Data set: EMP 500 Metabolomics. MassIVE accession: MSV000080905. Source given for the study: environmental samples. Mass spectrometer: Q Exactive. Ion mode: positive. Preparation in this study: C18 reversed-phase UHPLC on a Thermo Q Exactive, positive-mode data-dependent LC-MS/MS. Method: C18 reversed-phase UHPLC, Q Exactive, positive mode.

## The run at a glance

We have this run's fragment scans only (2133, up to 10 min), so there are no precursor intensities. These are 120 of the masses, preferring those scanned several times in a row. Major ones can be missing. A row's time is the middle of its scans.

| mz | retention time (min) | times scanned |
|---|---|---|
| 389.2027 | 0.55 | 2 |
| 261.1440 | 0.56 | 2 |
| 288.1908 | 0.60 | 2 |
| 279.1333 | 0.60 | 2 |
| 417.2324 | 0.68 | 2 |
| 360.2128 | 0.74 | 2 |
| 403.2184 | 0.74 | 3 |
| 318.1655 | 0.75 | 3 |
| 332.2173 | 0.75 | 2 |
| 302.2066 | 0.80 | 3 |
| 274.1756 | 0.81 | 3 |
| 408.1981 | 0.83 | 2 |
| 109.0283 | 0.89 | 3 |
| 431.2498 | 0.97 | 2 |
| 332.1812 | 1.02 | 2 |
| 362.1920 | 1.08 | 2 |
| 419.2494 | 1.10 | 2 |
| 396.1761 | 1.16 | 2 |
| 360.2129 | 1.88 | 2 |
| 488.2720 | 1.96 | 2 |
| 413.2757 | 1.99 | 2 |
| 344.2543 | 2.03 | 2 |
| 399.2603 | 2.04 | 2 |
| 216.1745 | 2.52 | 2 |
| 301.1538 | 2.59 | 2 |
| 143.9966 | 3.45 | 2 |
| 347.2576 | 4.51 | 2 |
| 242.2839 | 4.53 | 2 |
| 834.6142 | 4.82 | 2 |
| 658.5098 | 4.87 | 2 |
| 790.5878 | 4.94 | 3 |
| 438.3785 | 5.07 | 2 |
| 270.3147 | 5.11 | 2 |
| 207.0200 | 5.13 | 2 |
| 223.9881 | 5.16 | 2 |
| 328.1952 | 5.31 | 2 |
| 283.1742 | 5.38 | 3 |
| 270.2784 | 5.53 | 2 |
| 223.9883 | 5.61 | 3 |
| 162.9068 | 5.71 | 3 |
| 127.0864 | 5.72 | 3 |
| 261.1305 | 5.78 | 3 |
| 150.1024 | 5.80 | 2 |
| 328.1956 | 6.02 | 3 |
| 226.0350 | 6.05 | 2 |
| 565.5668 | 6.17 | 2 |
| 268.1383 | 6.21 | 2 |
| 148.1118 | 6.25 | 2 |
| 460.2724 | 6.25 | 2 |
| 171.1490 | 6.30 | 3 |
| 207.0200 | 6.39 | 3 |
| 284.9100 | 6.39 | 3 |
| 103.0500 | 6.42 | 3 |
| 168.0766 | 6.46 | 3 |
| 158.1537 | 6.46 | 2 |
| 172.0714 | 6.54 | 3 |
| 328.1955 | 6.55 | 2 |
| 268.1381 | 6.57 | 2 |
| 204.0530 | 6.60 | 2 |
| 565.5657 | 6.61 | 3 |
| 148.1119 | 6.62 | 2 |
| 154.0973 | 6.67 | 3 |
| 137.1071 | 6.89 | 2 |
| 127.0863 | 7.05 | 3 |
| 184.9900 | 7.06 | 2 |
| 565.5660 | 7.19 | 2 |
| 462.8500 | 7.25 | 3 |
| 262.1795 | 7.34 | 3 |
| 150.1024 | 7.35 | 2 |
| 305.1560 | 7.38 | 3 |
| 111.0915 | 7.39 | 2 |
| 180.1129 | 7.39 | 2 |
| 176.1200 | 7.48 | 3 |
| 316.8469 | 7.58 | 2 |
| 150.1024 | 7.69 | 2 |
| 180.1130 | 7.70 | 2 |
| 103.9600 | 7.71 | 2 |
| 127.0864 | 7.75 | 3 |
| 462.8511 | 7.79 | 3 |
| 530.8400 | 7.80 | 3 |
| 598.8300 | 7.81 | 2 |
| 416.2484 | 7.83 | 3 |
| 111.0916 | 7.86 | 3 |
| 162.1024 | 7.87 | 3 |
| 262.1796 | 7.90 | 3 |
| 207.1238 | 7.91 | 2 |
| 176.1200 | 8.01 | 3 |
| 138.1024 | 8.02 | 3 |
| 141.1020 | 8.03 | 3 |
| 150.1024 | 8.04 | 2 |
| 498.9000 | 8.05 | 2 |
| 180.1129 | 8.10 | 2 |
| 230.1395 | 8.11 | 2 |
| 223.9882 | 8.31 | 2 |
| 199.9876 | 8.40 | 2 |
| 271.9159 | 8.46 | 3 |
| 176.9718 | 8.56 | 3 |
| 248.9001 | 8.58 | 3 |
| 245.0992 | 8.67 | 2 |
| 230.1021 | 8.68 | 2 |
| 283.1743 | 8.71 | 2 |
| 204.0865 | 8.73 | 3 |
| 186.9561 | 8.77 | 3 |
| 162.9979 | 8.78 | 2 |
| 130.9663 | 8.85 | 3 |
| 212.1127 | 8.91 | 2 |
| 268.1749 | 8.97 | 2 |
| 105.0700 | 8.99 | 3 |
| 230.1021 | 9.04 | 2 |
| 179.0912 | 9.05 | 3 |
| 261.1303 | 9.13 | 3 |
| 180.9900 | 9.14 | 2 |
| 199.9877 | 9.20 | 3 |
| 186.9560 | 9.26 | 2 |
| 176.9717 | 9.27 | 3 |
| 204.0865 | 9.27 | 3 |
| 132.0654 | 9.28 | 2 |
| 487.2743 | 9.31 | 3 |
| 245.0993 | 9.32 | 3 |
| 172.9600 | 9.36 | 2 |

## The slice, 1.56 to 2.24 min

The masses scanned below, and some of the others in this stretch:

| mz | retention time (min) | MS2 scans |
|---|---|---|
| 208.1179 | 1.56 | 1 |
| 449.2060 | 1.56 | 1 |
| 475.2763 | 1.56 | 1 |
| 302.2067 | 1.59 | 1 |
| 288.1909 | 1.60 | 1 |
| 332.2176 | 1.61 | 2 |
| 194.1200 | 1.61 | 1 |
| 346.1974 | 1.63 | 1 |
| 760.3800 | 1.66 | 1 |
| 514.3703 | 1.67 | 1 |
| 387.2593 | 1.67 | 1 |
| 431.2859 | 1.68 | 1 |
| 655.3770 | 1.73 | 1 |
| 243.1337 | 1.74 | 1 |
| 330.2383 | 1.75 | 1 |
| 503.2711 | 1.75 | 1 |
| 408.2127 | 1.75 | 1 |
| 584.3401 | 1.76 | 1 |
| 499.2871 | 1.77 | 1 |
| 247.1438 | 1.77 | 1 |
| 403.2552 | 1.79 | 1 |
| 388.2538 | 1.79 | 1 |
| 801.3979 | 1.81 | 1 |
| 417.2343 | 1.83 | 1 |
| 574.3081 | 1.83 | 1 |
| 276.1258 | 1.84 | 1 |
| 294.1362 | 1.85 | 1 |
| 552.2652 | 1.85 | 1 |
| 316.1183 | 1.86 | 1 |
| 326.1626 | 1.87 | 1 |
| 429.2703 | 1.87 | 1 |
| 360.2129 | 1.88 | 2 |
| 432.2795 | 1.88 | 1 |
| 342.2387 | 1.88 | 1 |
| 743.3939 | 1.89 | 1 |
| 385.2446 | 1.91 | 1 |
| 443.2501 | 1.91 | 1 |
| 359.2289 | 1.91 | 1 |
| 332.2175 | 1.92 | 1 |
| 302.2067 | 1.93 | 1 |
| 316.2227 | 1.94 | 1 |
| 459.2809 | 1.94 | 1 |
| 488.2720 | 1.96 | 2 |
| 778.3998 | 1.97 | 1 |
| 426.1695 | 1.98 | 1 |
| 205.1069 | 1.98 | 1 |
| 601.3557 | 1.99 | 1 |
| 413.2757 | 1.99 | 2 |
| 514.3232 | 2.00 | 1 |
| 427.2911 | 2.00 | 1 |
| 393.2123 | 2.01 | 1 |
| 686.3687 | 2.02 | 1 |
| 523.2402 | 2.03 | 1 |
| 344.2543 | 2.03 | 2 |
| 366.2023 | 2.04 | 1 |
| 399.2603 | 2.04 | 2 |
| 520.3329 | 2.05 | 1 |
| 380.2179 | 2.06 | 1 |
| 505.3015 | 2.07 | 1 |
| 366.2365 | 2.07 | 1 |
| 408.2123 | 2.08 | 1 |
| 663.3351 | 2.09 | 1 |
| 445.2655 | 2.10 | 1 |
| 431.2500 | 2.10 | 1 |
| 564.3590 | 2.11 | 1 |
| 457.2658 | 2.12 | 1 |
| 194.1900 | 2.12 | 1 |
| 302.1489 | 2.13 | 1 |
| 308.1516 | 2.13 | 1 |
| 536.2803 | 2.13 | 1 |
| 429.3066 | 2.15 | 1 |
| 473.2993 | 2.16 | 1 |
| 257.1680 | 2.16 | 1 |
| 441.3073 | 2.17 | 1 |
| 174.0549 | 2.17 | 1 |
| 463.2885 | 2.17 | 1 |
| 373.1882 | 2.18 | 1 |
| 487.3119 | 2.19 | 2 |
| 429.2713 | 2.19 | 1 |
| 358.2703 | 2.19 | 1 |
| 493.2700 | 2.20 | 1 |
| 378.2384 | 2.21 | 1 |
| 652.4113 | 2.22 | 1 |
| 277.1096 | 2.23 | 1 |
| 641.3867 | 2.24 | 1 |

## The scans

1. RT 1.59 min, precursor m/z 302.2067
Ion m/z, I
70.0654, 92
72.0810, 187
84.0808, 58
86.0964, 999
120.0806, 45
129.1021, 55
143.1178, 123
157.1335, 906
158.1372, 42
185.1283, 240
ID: [M+H]+ of C14H27N3O4; a weak lead is Ala-Ile-Val, CCC(C)C(NC(=O)C(C)N)C(=O)NC(C(=O)O)C(C)C or something close to it. (p = 0.56).
Assigned peaks: 70.0654: C4H8N+; 72.0810: C4H10N+; 84.0808: C5H10N+; 86.0964: C5H12N+; 120.0806: C8H10N+; 129.1021: C6H13N2O+ (loss of C8H15NO3); 143.1178: C7H15N2O+ (loss of C7H13NO3); 157.1335: C8H17N2O+ (loss of C6H11NO3); 185.1283: C9H17N2O2+ (loss of C5H11NO2)

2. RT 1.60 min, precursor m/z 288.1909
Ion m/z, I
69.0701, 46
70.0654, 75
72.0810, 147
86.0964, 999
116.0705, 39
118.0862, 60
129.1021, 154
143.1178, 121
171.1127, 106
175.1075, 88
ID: [M+H]+ of C13H25N3O4; a weak lead is Ile-Gly-Val, CCC(C)C(N)C(=O)NCC(=O)NC(C(=O)O)C(C)C or something close to it. (p = 0.56). Class: Polypeptides.
Assigned peaks: 69.0701: C5H9+; 70.0654: C4H8N+; 72.0810: C4H10N+; 86.0964: C5H12N+; 118.0862: C5H12NO2+ (loss of C8H14N2O2); 129.1021: C6H13N2O+ (loss of C7H13NO3); 143.1178: C7H15N2O+ (loss of C6H11NO3); 171.1127: C8H15N2O2+ (loss of C5H11NO2); 175.1075: C7H15N2O3+ (loss of C6H11NO)

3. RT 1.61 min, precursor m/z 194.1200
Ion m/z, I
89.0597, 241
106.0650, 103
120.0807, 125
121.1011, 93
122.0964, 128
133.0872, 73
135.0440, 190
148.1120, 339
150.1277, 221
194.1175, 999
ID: Likely formula C11H15NO2 ([M+H]+, ion C11H16NO2+). (p = 0.74).
Assigned peaks: 106.0650: C7H8N+ (loss of C4H8O2); 120.0807: C8H10N+ (loss of C3H6O2); 121.1011: C9H13+ (loss of C2H3NO2); 122.0964: C8H12N+ (loss of C3H4O2); 135.0440: C8H7O2+ (loss of C3H9N); 148.1120: C10H14N+ (loss of CH2O2); 150.1277: C10H16N+ (loss of CO2); 194.1175: C11H16NO2+ precursor

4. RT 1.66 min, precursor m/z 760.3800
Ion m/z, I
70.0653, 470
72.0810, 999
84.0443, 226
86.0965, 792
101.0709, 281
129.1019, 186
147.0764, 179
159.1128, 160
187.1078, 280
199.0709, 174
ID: Tentative composition C31H54N9O13+. The call may need more than this one scan. (p = 0.57).
Assigned peaks: 70.0653: C4H8N+; 72.0810: C4H10N+; 84.0443: C4H6NO+; 86.0965: C5H12N+; 101.0709: C4H9N2O+; 129.1019: C6H13N2O+; 147.0764: C5H11N2O3+; 159.1128: C7H15N2O2+; 187.1078: C8H15N2O3+; 199.0709: C8H11N2O4+

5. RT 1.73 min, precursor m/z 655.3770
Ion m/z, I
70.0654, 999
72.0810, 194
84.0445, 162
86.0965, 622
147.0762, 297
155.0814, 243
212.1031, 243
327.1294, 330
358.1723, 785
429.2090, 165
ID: Small ions: 147.0762 C5H11N2O3+, 86.0965 C5H12N+, 84.0445 C4H6NO+, 72.0810 C4H10N+, 70.0654 C4H8N+. No confident formula. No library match.

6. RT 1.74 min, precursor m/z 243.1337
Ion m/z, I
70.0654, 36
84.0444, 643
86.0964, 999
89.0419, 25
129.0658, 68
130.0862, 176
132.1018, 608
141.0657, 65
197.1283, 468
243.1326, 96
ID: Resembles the [M+H]+ spectrum of Pyroglutamylvaline (CC(C)C(NC(=O)C1CCC(=O)N1)C(=O)O, m/z 229.1183); the precursor differs by +CH2. (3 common, 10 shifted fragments) That gives C11H18N2O4 ([M+H]+). Probably one more CH2 (methylated form or homolog); the site is not known.
Assigned peaks: 70.0654: C4H8N+ (loss of C7H11NO4); 84.0444: C4H6NO+ (loss of C7H13NO3); 86.0964: C5H12N+ (loss of C6H7NO4); 129.0658: C5H9N2O2+ (loss of C6H10O2); 130.0862: C6H12NO2+ (loss of C5H7NO2); 132.1018: C6H14NO2+ (loss of C5H5NO2); 197.1283: C10H17N2O2+ (loss of CH2O2); 243.1326: C11H19N2O4+ precursor

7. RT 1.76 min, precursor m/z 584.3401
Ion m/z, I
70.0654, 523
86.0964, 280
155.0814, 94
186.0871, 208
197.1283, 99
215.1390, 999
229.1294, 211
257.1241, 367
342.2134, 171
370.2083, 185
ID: Likely formula C26H45N7O8 ([M+H]+, ion C26H46N7O8+). (p = 0.99). Class: Polypeptides.
Assigned peaks: 70.0654: C4H8N+; 86.0964: C5H12N+; 155.0814: C7H11N2O2+; 186.0871: C7H12N3O3+; 197.1283: C10H17N2O2+; 215.1390: C10H19N2O3+; 229.1294: C9H17N4O3+; 370.2083: C16H28N5O5+

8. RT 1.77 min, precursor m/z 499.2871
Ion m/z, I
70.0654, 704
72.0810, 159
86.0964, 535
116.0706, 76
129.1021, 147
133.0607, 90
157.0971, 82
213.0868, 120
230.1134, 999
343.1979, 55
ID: Likely formula C22H38N6O7 ([M+H]+, ion C22H39N6O7+). (p = 0.99).
Assigned peaks: 70.0654: C4H8N+; 72.0810: C4H10N+; 86.0964: C5H12N+; 116.0706: C5H10NO2+; 129.1021: C6H13N2O+; 133.0607: C4H9N2O3+; 157.0971: C7H13N2O2+; 213.0868: C9H13N2O4+; 230.1134: C9H16N3O4+; 343.1979: C15H27N4O5+ (loss of C7H12N2O2)

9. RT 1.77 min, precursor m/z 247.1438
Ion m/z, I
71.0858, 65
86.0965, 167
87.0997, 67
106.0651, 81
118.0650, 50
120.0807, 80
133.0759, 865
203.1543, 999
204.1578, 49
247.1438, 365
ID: Ion formula C14H19N2O2+; adduct and structure open. (p = 0.90).
Assigned peaks: 71.0858: C5H11+ (loss of C9H8N2O2); 86.0965: C5H12N+ (loss of C9H7NO2); 106.0651: C7H8N+ (loss of C7H11NO2); 118.0650: C8H8N+ (loss of C6H11NO2); 120.0807: C8H10N+ (loss of C6H9NO2); 133.0759: C8H9N2+ (loss of C6H10O2); 203.1543: C13H19N2+ (loss of CO2); 247.1438: C14H19N2O2+ precursor

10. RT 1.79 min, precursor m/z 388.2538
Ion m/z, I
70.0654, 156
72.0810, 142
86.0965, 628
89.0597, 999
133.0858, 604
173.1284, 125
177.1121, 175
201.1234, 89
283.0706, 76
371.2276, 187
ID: Ion formula C16H38NO9+; adduct and structure open. (p = 0.99).
Assigned peaks: 89.0597: C4H9O2+; 133.0858: C6H13O3+; 177.1121: C8H17O4+; 371.2276: C16H35O9+ (loss of NH3)

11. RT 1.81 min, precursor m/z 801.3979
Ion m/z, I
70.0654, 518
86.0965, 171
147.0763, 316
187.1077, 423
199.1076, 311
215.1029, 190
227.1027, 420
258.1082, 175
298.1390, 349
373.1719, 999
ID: Ion formula C34H57N8O14+; adduct and structure open. (p = 0.99). Class: Polypeptides.
Assigned peaks: 70.0654: C4H8N+; 86.0965: C5H12N+; 147.0763: C5H11N2O3+; 187.1077: C8H15N2O3+; 199.1076: C9H15N2O3+; 227.1027: C10H15N2O4+; 258.1082: C10H16N3O5+; 298.1390: C13H20N3O5+

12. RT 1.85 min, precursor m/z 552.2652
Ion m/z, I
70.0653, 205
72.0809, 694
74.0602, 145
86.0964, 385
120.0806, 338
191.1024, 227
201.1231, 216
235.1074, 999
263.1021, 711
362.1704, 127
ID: Small ions: 120.0806 C8H10N+, 86.0964 C5H12N+, 74.0602 C3H8NO+, 72.0809 C4H10N+, 70.0653 C4H8N+. No confident formula. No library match.

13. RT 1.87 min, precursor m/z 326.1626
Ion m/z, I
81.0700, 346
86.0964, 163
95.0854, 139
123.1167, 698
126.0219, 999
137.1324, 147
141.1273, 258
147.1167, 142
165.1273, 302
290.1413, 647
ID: Likely formula C13H27NO6S ([M+H]+, ion C13H28NO6S+). (p = 0.99). Class: Fatty Acyls.
Assigned peaks: 81.0700: C6H9+; 86.0964: C5H12N+; 95.0854: C7H11+; 123.1167: C9H15+; 126.0219: C2H8NO3S+; 137.1324: C10H17+; 141.1273: C9H17O+ (loss of C4H11NO5S); 147.1167: C11H15+; 165.1273: C11H17O+; 290.1413: C13H24NO4S+ (loss of 2 H2O)

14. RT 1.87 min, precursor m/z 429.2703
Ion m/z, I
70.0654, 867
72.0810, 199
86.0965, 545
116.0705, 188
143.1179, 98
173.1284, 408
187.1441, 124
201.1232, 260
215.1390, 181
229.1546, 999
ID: Likely formula C20H36N4O6 ([M+H]+, ion C20H37N4O6+). (p = 0.98).
Assigned peaks: 70.0654: C4H8N+; 72.0810: C4H10N+; 86.0965: C5H12N+; 116.0705: C5H10NO2+; 143.1179: C7H15N2O+; 173.1284: C8H17N2O2+; 187.1441: C9H19N2O2+; 201.1232: C9H17N2O3+; 215.1390: C10H19N2O3+; 229.1546: C11H21N2O3+
Ranked candidates for C20H36N4O6 [M+H]+: CCC(C)C(NC(=O)C1CCCN1C(=O)C(NC(=O)C(N)C(C)O)C(C)C)C(=O)O (in silico), p=9%; CC(C)CC(NC(=O)C1CCCN1C(=O)C(NC(=O)C(N)C(C)O)C(C)C)C(=O)O (in silico), p=3%; none of these, p=88%

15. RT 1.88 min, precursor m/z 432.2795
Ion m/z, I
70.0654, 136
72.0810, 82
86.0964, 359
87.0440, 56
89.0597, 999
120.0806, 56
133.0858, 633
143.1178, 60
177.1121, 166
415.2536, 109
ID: Ion formula C18H42NO10+; adduct and structure open. (p = 1.00).
Assigned peaks: 87.0440: C4H7O2+; 89.0597: C4H9O2+; 133.0858: C6H13O3+; 177.1121: C8H17O4+; 415.2536: C18H39O10+ (loss of NH3)

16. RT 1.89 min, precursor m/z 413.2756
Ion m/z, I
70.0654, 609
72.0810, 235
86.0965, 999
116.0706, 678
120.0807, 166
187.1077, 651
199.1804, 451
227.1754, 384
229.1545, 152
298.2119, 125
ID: Likely formula C20H36N4O5 ([M+H]+, ion C20H37N4O5+). (p = 0.98).
Assigned peaks: 70.0654: C4H8N+; 72.0810: C4H10N+; 86.0965: C5H12N+; 116.0706: C5H10NO2+; 120.0807: C8H10N+; 187.1077: C8H15N2O3+; 199.1804: C11H23N2O+; 227.1754: C12H23N2O2+ (loss of C8H14N2O3); 229.1545: C11H21N2O3+ (loss of C9H16N2O2); 298.2119: C15H28N3O3+ (loss of C5H9NO2)
Ranked candidates for C20H36N4O5 [M+H]+: CC(C)CC(N)C(=O)NC(CC(C)C)C(=O)NC(C)C(=O)N1CCCC1C(=O)O, p=18%; CCC(C)C(N)C(=O)NC(CC(C)C)C(=O)NC(C)C(=O)N1CCCC1C(=O)O, p=4%; CCC(C)C(NC(=O)C(N)CC(C)C)C(=O)NC(C)C(=O)N1CCCC1C(=O)O (in silico), p=4%; none of these, p=74%

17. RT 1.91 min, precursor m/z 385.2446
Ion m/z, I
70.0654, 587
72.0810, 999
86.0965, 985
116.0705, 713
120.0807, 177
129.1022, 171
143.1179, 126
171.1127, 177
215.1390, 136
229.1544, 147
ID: Likely formula C18H32N4O5 ([M+H]+, ion C18H33N4O5+). (p = 0.98).
Assigned peaks: 70.0654: C4H8N+; 72.0810: C4H10N+; 86.0965: C5H12N+; 116.0705: C5H10NO2+; 120.0807: C8H10N+; 129.1022: C6H13N2O+; 143.1179: C7H15N2O+; 171.1127: C8H15N2O2+; 215.1390: C10H19N2O3+ (loss of C8H14N2O2); 229.1544: C11H21N2O3+ (loss of C7H12N2O2)

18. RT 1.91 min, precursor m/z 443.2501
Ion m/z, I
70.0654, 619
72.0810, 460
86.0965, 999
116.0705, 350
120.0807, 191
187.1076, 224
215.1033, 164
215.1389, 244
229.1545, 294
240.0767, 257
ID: Likely formula C20H34N4O7 ([M+H]+, ion C20H35N4O7+). (p = 0.97).
Assigned peaks: 70.0654: C4H8N+; 72.0810: C4H10N+; 86.0965: C5H12N+; 116.0705: C5H10NO2+; 120.0807: C8H10N+; 187.1076: C8H15N2O3+; 215.1033: C9H15N2O4+; 215.1389: C10H19N2O3+; 229.1545: C11H21N2O3+; 240.0767: C13H10N3O2+

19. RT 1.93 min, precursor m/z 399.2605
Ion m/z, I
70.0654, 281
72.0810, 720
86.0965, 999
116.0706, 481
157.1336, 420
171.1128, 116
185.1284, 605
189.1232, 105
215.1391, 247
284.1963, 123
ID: Likely formula C19H34N4O5 ([M+H]+, ion C19H35N4O5+). (p = 0.98).
Assigned peaks: 70.0654: C4H8N+; 72.0810: C4H10N+; 86.0965: C5H12N+; 116.0706: C5H10NO2+; 157.1336: C8H17N2O+; 171.1128: C8H15N2O2+; 185.1284: C9H17N2O2+; 189.1232: C8H17N2O3+; 215.1391: C10H19N2O3+ (loss of C9H16N2O2); 284.1963: C14H26N3O3+ (loss of C5H9NO2)
Ranked candidates for C19H34N4O5 [M+H]+: CCC(C)C(N)C(=O)NC(C)C(=O)NC(C(=O)N1CCCC1C(=O)O)C(C)C, p=5%; CC(C)CC(NC(=O)C(C)N)C(=O)NC(C(=O)N1CCCC1C(=O)O)C(C)C (in silico), p=3%; CCC(C)C(NC(=O)C(C)N)C(=O)NC(C(=O)N1CCCC1C(=O)O)C(C)C (in silico), p=3%; none of these, p=89%

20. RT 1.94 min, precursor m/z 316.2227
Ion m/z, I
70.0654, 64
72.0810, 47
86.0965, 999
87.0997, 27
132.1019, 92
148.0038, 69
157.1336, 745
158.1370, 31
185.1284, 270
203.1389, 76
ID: Likely formula C15H29N3O4 ([M+H]+, ion C15H30N3O4+). (p = 0.99).
Assigned peaks: 70.0654: C4H8N+; 72.0810: C4H10N+; 86.0965: C5H12N+; 132.1019: C6H14NO2+ (loss of C9H16N2O2); 157.1336: C8H17N2O+ (loss of C7H13NO3); 185.1284: C9H17N2O2+ (loss of C6H13NO2); 203.1389: C9H19N2O3+ (loss of C6H11NO)
Ranked candidates for C15H29N3O4 [M+H]+: Ala-Ile-Ile, CCC(C)C(NC(=O)C(NC(=O)C(C)N)C(C)CC)C(=O)O, p=8%; Ala-Ile-Leu, CCC(C)C(NC(=O)C(C)N)C(=O)NC(CC(C)C)C(=O)O, p=6%; Ala-Leu-Ile, CCC(C)C(NC(=O)C(CC(C)C)NC(=O)C(C)N)C(=O)O, p=5%; Ala-Leu-Leu, CC(C)CC(NC(=O)C(CC(C)C)NC(=O)C(C)N)C(=O)O, p=3%; none of these, p=78%

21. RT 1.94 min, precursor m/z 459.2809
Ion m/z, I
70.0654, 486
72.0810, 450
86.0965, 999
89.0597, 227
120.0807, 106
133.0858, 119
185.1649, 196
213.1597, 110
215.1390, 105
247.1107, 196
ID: Ion formula C21H39N4O7+; adduct and structure open. (p = 1.00).
Assigned peaks: 70.0654: C4H8N+; 72.0810: C4H10N+; 86.0965: C5H12N+; 89.0597: C4H9O2+; 120.0807: C8H10N+; 133.0858: C6H13O3+; 185.1649: C10H21N2O+; 213.1597: C11H21N2O2+; 215.1390: C10H19N2O3+; 247.1107: C18H15O+

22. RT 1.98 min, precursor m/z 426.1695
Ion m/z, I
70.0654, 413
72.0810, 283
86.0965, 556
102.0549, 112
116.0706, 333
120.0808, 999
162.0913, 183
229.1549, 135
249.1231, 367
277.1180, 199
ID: Small ions: 120.0808 C8H10N+, 116.0706 C5H10NO2+, 102.0549 C4H8NO2+, 86.0965 C5H12N+, 72.0810 C4H10N+, 70.0654 C4H8N+. Ranked ion formulas (unconfirmed): C19H28N3O6S+, score 0.16. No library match.

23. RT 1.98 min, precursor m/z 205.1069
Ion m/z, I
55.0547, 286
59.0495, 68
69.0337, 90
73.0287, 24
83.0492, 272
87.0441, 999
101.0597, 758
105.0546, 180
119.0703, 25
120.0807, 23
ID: Level 3: related to the [M+H]+ ion of Ethylene glycol diglycidyl ether, C(COCC1CO1)OCC1CO1, with +CH2O (+30.0106 Da). (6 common, 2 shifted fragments) That gives C9H16O5 ([M+H]+). The scaffold is a hypothesis.
Assigned peaks: 55.0547: C4H7+ (loss of C5H10O5); 59.0495: C3H7O+ (loss of C6H10O4); 73.0287: C3H5O2+ (loss of C6H12O3); 83.0492: C5H7O+ (loss of C4H10O4); 87.0441: C4H7O2+ (loss of C5H10O3); 101.0597: C5H9O2+ (loss of C4H8O3); 105.0546: C4H9O3+ (loss of C5H8O2); 119.0703: C5H11O3+ (loss of C4H6O2)

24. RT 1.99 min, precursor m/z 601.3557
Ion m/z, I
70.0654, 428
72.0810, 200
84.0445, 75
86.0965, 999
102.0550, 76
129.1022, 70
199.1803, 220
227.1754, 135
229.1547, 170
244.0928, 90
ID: Small ions: 102.0550 C4H8NO2+, 86.0965 C5H12N+, 84.0445 C4H6NO+, 72.0810 C4H10N+, 70.0654 C4H8N+. No confident formula. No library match.

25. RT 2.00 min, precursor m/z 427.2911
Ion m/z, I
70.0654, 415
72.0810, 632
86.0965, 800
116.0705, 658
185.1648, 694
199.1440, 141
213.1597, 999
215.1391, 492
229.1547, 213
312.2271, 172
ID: Likely formula C21H38N4O5 ([M+H]+, ion C21H39N4O5+). (p = 0.99).
Assigned peaks: 70.0654: C4H8N+; 72.0810: C4H10N+; 86.0965: C5H12N+; 116.0705: C5H10NO2+; 185.1648: C10H21N2O+; 199.1440: C10H19N2O2+; 213.1597: C11H21N2O2+; 215.1391: C10H19N2O3+; 229.1547: C11H21N2O3+ (loss of C10H18N2O2); 312.2271: C16H30N3O3+ (loss of C5H9NO2)
Ranked candidates for C21H38N4O5 [M+H]+: CC(C)CC(N)C(=O)NC(C(=O)NC(C(=O)N1CCCC1C(=O)O)C(C)C)C(C)C (in silico), p=5%; CCC(C)C(N)C(=O)NC(C(=O)NC(C(=O)N1CCCC1C(=O)O)C(C)C)C(C)C (in silico), p=5%; none of these, p=90%

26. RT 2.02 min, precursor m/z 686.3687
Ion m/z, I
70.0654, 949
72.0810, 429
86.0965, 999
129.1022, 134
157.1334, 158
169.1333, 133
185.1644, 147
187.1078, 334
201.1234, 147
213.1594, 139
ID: Tentative composition C42H48N5O4+. (p = 0.58).
Assigned peaks: 70.0654: C4H8N+; 72.0810: C4H10N+; 86.0965: C5H12N+; 129.1022: C6H13N2O+; 157.1334: C8H17N2O+; 169.1333: C9H17N2O+; 185.1644: C10H21N2O+; 187.1078: C8H15N2O3+; 201.1234: C9H17N2O3+; 213.1594: C11H21N2O2+

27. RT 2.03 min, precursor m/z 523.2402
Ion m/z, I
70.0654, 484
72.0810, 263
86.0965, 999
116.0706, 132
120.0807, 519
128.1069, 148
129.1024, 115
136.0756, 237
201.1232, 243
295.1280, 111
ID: Likely formula C24H34N4O9 ([M+H]+, ion C24H35N4O9+). (p = 0.92).
Assigned peaks: 70.0654: C4H8N+; 72.0810: C4H10N+; 86.0965: C5H12N+; 116.0706: C5H10NO2+; 120.0807: C8H10N+; 128.1069: C7H14NO+; 129.1024: C6H13N2O+; 136.0756: C8H10NO+; 201.1232: C9H17N2O3+; 295.1280: C14H19N2O5+

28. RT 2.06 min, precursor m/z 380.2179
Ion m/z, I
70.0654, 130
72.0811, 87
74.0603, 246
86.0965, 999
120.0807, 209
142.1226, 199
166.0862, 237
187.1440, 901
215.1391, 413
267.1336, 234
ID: Likely formula C19H29N3O5 ([M+H]+, ion C19H30N3O5+). (p = 0.97). Class: Polypeptides.
Assigned peaks: 70.0654: C4H8N+; 72.0811: C4H10N+; 74.0603: C3H8NO+; 86.0965: C5H12N+; 120.0807: C8H10N+; 142.1226: C8H16NO+; 166.0862: C9H12NO2+; 187.1440: C9H19N2O2+ (loss of C10H11NO3); 215.1391: C10H19N2O3+ (loss of C9H11NO2); 267.1336: C13H19N2O4+ (loss of C6H11NO)
Ranked candidates for C19H29N3O5 [M+H]+: Thr-Ile-Phe, CCC(C)C(NC(=O)C(N)C(C)O)C(=O)NC(Cc1ccccc1)C(=O)O, p=44%; Thr-Leu-Phe, CC(C)CC(NC(=O)C(N)C(C)O)C(=O)NC(Cc1ccccc1)C(=O)O, p=7%; none of these, p=49%

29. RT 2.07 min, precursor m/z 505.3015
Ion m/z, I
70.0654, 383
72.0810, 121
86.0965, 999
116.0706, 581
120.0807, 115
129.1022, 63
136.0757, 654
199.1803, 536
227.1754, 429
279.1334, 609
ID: Likely formula C26H40N4O6 ([M+H]+, ion C26H41N4O6+). (p = 0.99).
Assigned peaks: 70.0654: C4H8N+; 72.0810: C4H10N+; 86.0965: C5H12N+; 116.0706: C5H10NO2+; 120.0807: C8H10N+; 129.1022: C6H13N2O+; 136.0757: C8H10NO+; 199.1803: C11H23N2O+; 227.1754: C12H23N2O2+; 279.1334: C14H19N2O4+

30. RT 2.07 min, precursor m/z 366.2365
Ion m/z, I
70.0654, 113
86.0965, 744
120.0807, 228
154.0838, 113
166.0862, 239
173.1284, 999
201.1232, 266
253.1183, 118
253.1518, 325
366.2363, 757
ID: Likely formula C17H33N3O4 ([M+Na]+, ion C17H33N3NaO4+). (p = 0.96).
Assigned peaks: 70.0654: C4H8N+; 86.0965: C5H12N+; 120.0807: C8H10N+; 154.0838: C6H13NNaO2+; 166.0862: C9H12NO2+; 173.1284: C8H17N2O2+ (loss of C9H16NNaO2); 201.1232: C9H17N2O3+ (loss of C8H16NNaO); 253.1518: C11H22N2NaO3+ (loss of C6H11NO); 366.2363: C17H33N3NaO4+ precursor

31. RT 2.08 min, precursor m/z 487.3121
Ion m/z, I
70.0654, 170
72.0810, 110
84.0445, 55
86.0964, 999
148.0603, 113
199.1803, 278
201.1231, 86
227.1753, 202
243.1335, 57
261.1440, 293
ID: Ion formula C23H43N4O7+; adduct and structure open. (p = 0.99).
Assigned peaks: 70.0654: C4H8N+; 72.0810: C4H10N+; 84.0445: C4H6NO+; 86.0964: C5H12N+; 148.0603: C5H10NO4+; 199.1803: C11H23N2O+; 201.1231: C9H17N2O3+; 227.1753: C12H23N2O2+; 243.1335: C11H19N2O4+; 261.1440: C11H21N2O5+

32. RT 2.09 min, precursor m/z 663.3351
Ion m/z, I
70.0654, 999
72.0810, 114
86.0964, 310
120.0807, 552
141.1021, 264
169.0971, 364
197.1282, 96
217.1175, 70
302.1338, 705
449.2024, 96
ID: Small ions: 120.0807 C8H10N+, 86.0964 C5H12N+, 72.0810 C4H10N+, 70.0654 C4H8N+. No confident formula. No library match.

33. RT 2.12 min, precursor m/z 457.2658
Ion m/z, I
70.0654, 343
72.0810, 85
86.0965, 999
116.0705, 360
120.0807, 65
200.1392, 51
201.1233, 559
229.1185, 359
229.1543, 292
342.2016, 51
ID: Likely formula C21H36N4O7 ([M+H]+, ion C21H37N4O7+). (p = 0.98).
Assigned peaks: 70.0654: C4H8N+; 72.0810: C4H10N+; 86.0965: C5H12N+; 116.0705: C5H10NO2+; 120.0807: C8H10N+; 200.1392: C9H18N3O2+; 201.1233: C9H17N2O3+; 229.1185: C10H17N2O4+; 229.1543: C11H21N2O3+; 342.2016: C16H28N3O5+ (loss of C5H9NO2)

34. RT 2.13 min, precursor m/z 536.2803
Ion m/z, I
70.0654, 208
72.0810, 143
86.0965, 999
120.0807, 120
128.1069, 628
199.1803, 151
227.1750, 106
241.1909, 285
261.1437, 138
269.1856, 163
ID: Small ions: 120.0807 C8H10N+, 86.0965 C5H12N+, 72.0810 C4H10N+, 70.0654 C4H8N+. Ranked ion formulas (unconfirmed): C23H42N3O11+, score 0.10. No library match.

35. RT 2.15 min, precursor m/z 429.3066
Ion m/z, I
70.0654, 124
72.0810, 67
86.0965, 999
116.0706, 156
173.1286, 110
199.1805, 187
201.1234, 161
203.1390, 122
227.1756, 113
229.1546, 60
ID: Likely formula C21H40N4O5 ([M+H]+, ion C21H41N4O5+). (p = 0.91).
Assigned peaks: 70.0654: C4H8N+; 72.0810: C4H10N+; 86.0965: C5H12N+; 116.0706: C5H10NO2+; 173.1286: C8H17N2O2+; 199.1805: C11H23N2O+; 201.1234: C9H17N2O3+; 203.1390: C9H19N2O3+; 227.1756: C12H23N2O2+; 229.1546: C11H21N2O3+

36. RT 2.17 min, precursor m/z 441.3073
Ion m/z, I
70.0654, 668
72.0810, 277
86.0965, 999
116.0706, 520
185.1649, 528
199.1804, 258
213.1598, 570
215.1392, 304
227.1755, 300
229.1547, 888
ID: Likely formula C22H40N4O5 ([M+H]+, ion C22H41N4O5+). (p = 0.98). Class: Polypeptides.
Assigned peaks: 70.0654: C4H8N+; 72.0810: C4H10N+; 86.0965: C5H12N+; 116.0706: C5H10NO2+; 185.1649: C10H21N2O+; 199.1804: C11H23N2O+; 213.1598: C11H21N2O2+; 215.1392: C10H19N2O3+; 227.1755: C12H23N2O2+; 229.1547: C11H21N2O3+

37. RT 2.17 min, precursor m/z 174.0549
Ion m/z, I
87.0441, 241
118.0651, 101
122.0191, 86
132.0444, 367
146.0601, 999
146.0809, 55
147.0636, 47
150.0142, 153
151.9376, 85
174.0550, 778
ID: Ion formula C10H8NO2+; adduct and structure open. (p = 1.00).
Assigned peaks: 118.0651: C8H8N+ (loss of C2O2); 132.0444: C8H6NO+ (loss of C2H2O); 146.0601: C9H8NO+ (loss of CO); 174.0550: C10H8NO2+ precursor
Ranked candidates: (2-oxo-2,3-dihydro-1H-indol-3-yl)acetic acid, O=C(O)CC1C(O)=Nc2ccccc21 as [M+H-H2O]+, p=26%; N-Phenylmaleimide, O=C1C=CC(=O)N1c1ccccc1 as [M+H]+, p=4%; none of these, p=70%

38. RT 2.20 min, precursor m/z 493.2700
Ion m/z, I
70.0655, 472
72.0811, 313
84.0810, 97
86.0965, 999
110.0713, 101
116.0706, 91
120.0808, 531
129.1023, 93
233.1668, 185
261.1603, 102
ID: Small ions: 129.1023 C6H13N2O+, 120.0808 C8H10N+, 116.0706 C5H10NO2+, 110.0713 C5H8N3+, 86.0965 C5H12N+, 84.0810 C5H10N+, 72.0811 C4H10N+, 70.0655 C4H8N+. No confident formula. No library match.

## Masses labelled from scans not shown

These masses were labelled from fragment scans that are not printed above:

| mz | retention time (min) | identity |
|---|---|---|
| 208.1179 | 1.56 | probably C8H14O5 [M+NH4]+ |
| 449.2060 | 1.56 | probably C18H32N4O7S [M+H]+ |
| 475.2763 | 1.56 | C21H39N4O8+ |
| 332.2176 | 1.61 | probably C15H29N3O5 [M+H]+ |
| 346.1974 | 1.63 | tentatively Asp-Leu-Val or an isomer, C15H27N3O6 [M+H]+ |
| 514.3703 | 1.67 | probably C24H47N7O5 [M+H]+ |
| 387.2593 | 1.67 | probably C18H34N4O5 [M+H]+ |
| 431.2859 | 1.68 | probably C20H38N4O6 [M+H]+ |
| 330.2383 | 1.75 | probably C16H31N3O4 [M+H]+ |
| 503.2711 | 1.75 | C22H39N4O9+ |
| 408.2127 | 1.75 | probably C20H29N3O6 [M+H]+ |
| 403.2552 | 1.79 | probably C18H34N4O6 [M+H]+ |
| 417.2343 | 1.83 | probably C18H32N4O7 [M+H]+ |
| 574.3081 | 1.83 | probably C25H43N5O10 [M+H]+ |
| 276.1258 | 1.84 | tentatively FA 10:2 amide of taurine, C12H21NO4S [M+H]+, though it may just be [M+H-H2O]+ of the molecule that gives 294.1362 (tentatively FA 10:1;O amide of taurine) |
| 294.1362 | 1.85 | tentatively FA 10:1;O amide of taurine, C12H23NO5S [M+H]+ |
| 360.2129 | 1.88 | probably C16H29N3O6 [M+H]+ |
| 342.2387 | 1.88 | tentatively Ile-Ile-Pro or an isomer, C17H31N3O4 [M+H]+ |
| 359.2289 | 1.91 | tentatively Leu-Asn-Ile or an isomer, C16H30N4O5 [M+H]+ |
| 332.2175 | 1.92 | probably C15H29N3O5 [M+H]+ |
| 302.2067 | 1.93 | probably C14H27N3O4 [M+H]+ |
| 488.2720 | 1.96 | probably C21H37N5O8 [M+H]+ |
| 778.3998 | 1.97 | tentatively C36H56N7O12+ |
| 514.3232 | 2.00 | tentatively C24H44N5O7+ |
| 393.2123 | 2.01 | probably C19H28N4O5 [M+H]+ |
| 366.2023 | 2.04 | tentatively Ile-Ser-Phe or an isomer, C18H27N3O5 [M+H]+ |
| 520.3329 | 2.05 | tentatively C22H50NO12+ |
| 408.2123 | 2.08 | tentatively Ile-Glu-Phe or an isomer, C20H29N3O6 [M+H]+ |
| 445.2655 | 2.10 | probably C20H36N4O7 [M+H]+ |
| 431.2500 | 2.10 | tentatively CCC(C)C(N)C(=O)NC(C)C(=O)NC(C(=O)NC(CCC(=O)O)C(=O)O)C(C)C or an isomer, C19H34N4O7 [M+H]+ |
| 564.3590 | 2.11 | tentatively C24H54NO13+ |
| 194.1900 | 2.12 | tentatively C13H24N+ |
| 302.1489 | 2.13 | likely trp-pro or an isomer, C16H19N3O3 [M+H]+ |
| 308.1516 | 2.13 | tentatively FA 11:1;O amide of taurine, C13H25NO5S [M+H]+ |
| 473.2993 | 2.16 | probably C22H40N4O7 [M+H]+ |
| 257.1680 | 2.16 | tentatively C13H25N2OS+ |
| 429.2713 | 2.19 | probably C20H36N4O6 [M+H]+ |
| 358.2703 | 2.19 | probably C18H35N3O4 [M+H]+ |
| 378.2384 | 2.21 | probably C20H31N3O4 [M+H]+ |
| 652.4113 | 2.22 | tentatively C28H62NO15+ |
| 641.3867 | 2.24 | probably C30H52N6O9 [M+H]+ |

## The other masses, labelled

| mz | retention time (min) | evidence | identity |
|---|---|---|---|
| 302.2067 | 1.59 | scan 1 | tentatively Ala-Ile-Val or an isomer, C14H27N3O4 [M+H]+ |
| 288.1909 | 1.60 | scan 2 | tentatively Ile-Gly-Val or an isomer, C13H25N3O4 [M+H]+ |
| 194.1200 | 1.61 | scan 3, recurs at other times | probably C11H15NO2 [M+H]+ (perhaps background, or a peak's tail) |
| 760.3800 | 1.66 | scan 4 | tentatively C31H54N9O13+ |
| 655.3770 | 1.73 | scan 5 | unknown |
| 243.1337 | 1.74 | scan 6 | probably C11H18N2O4 [M+H]+ |
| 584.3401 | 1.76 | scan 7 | probably C26H45N7O8 [M+H]+ |
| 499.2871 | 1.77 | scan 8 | probably C22H38N6O7 [M+H]+ |
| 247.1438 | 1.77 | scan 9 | C14H19N2O2+ |
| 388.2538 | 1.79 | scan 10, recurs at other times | C16H38NO9+ (perhaps background, or a peak's tail) |
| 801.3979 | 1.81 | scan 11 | C34H57N8O14+ |
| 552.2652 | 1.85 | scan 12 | unknown |
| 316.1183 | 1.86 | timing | probably [M+Na]+ of the molecule that gives 294.1362 (tentatively FA 10:1;O amide of taurine) |
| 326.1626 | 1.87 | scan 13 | probably C13H27NO6S [M+H]+ |
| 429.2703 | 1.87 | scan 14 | probably C20H36N4O6 [M+H]+ |
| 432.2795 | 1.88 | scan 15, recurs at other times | C18H42NO10+ (perhaps background, or a peak's tail) |
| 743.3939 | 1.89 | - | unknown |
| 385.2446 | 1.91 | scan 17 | probably C18H32N4O5 [M+H]+ |
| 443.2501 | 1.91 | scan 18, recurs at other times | probably C20H34N4O7 [M+H]+ (perhaps background, or a peak's tail) |
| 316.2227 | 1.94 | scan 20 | probably C15H29N3O4 [M+H]+ |
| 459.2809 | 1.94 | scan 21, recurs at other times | C21H39N4O7+ (perhaps background, or a peak's tail) |
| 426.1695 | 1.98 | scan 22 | unknown |
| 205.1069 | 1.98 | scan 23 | probably C9H16O5 [M+H]+ |
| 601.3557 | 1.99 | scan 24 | unknown |
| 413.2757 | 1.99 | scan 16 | probably C20H36N4O5 [M+H]+ |
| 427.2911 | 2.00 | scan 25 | probably C21H38N4O5 [M+H]+ |
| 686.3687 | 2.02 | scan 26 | tentatively C42H48N5O4+ |
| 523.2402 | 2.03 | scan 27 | probably C24H34N4O9 [M+H]+ |
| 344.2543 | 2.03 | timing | probably [M+H]+ of the molecule that gives 366.2365 (C17H33N3O4) |
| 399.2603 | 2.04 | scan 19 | probably C19H34N4O5 [M+H]+ |
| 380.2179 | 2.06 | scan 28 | probably C19H29N3O5 [M+H]+ |
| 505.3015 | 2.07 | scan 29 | probably C26H40N4O6 [M+H]+ |
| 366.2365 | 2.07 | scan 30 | probably C17H33N3O4 [M+Na]+ |
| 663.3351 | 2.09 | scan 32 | unknown |
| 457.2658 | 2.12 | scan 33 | probably C21H36N4O7 [M+H]+ |
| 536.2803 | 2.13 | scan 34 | unknown |
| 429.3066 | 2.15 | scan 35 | probably C21H40N4O5 [M+H]+ |
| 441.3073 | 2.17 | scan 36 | probably C22H40N4O5 [M+H]+ |
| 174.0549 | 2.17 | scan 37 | C10H8NO2+ |
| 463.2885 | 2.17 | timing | probably [M+Na]+ of the molecule that gives 441.3073 (C22H40N4O5) |
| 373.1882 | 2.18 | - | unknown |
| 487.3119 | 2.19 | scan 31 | C23H43N4O7+ |
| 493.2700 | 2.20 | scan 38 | unknown |
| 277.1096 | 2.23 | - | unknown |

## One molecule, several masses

- At 1.85 min, 2 masses probably come from one molecule, tentatively FA 10:1;O amide of taurine (C12H23NO5S): 294.1362 [M+H]+ and 316.1183 [M+Na]+.
- At 2.07 min, 2 masses probably come from one molecule, C17H33N3O4: 366.2365 [M+Na]+ and 344.2543 [M+H]+.
- At 2.17 min, 2 masses probably come from one molecule, C22H40N4O5: 441.3073 [M+H]+ and 463.2885 [M+Na]+.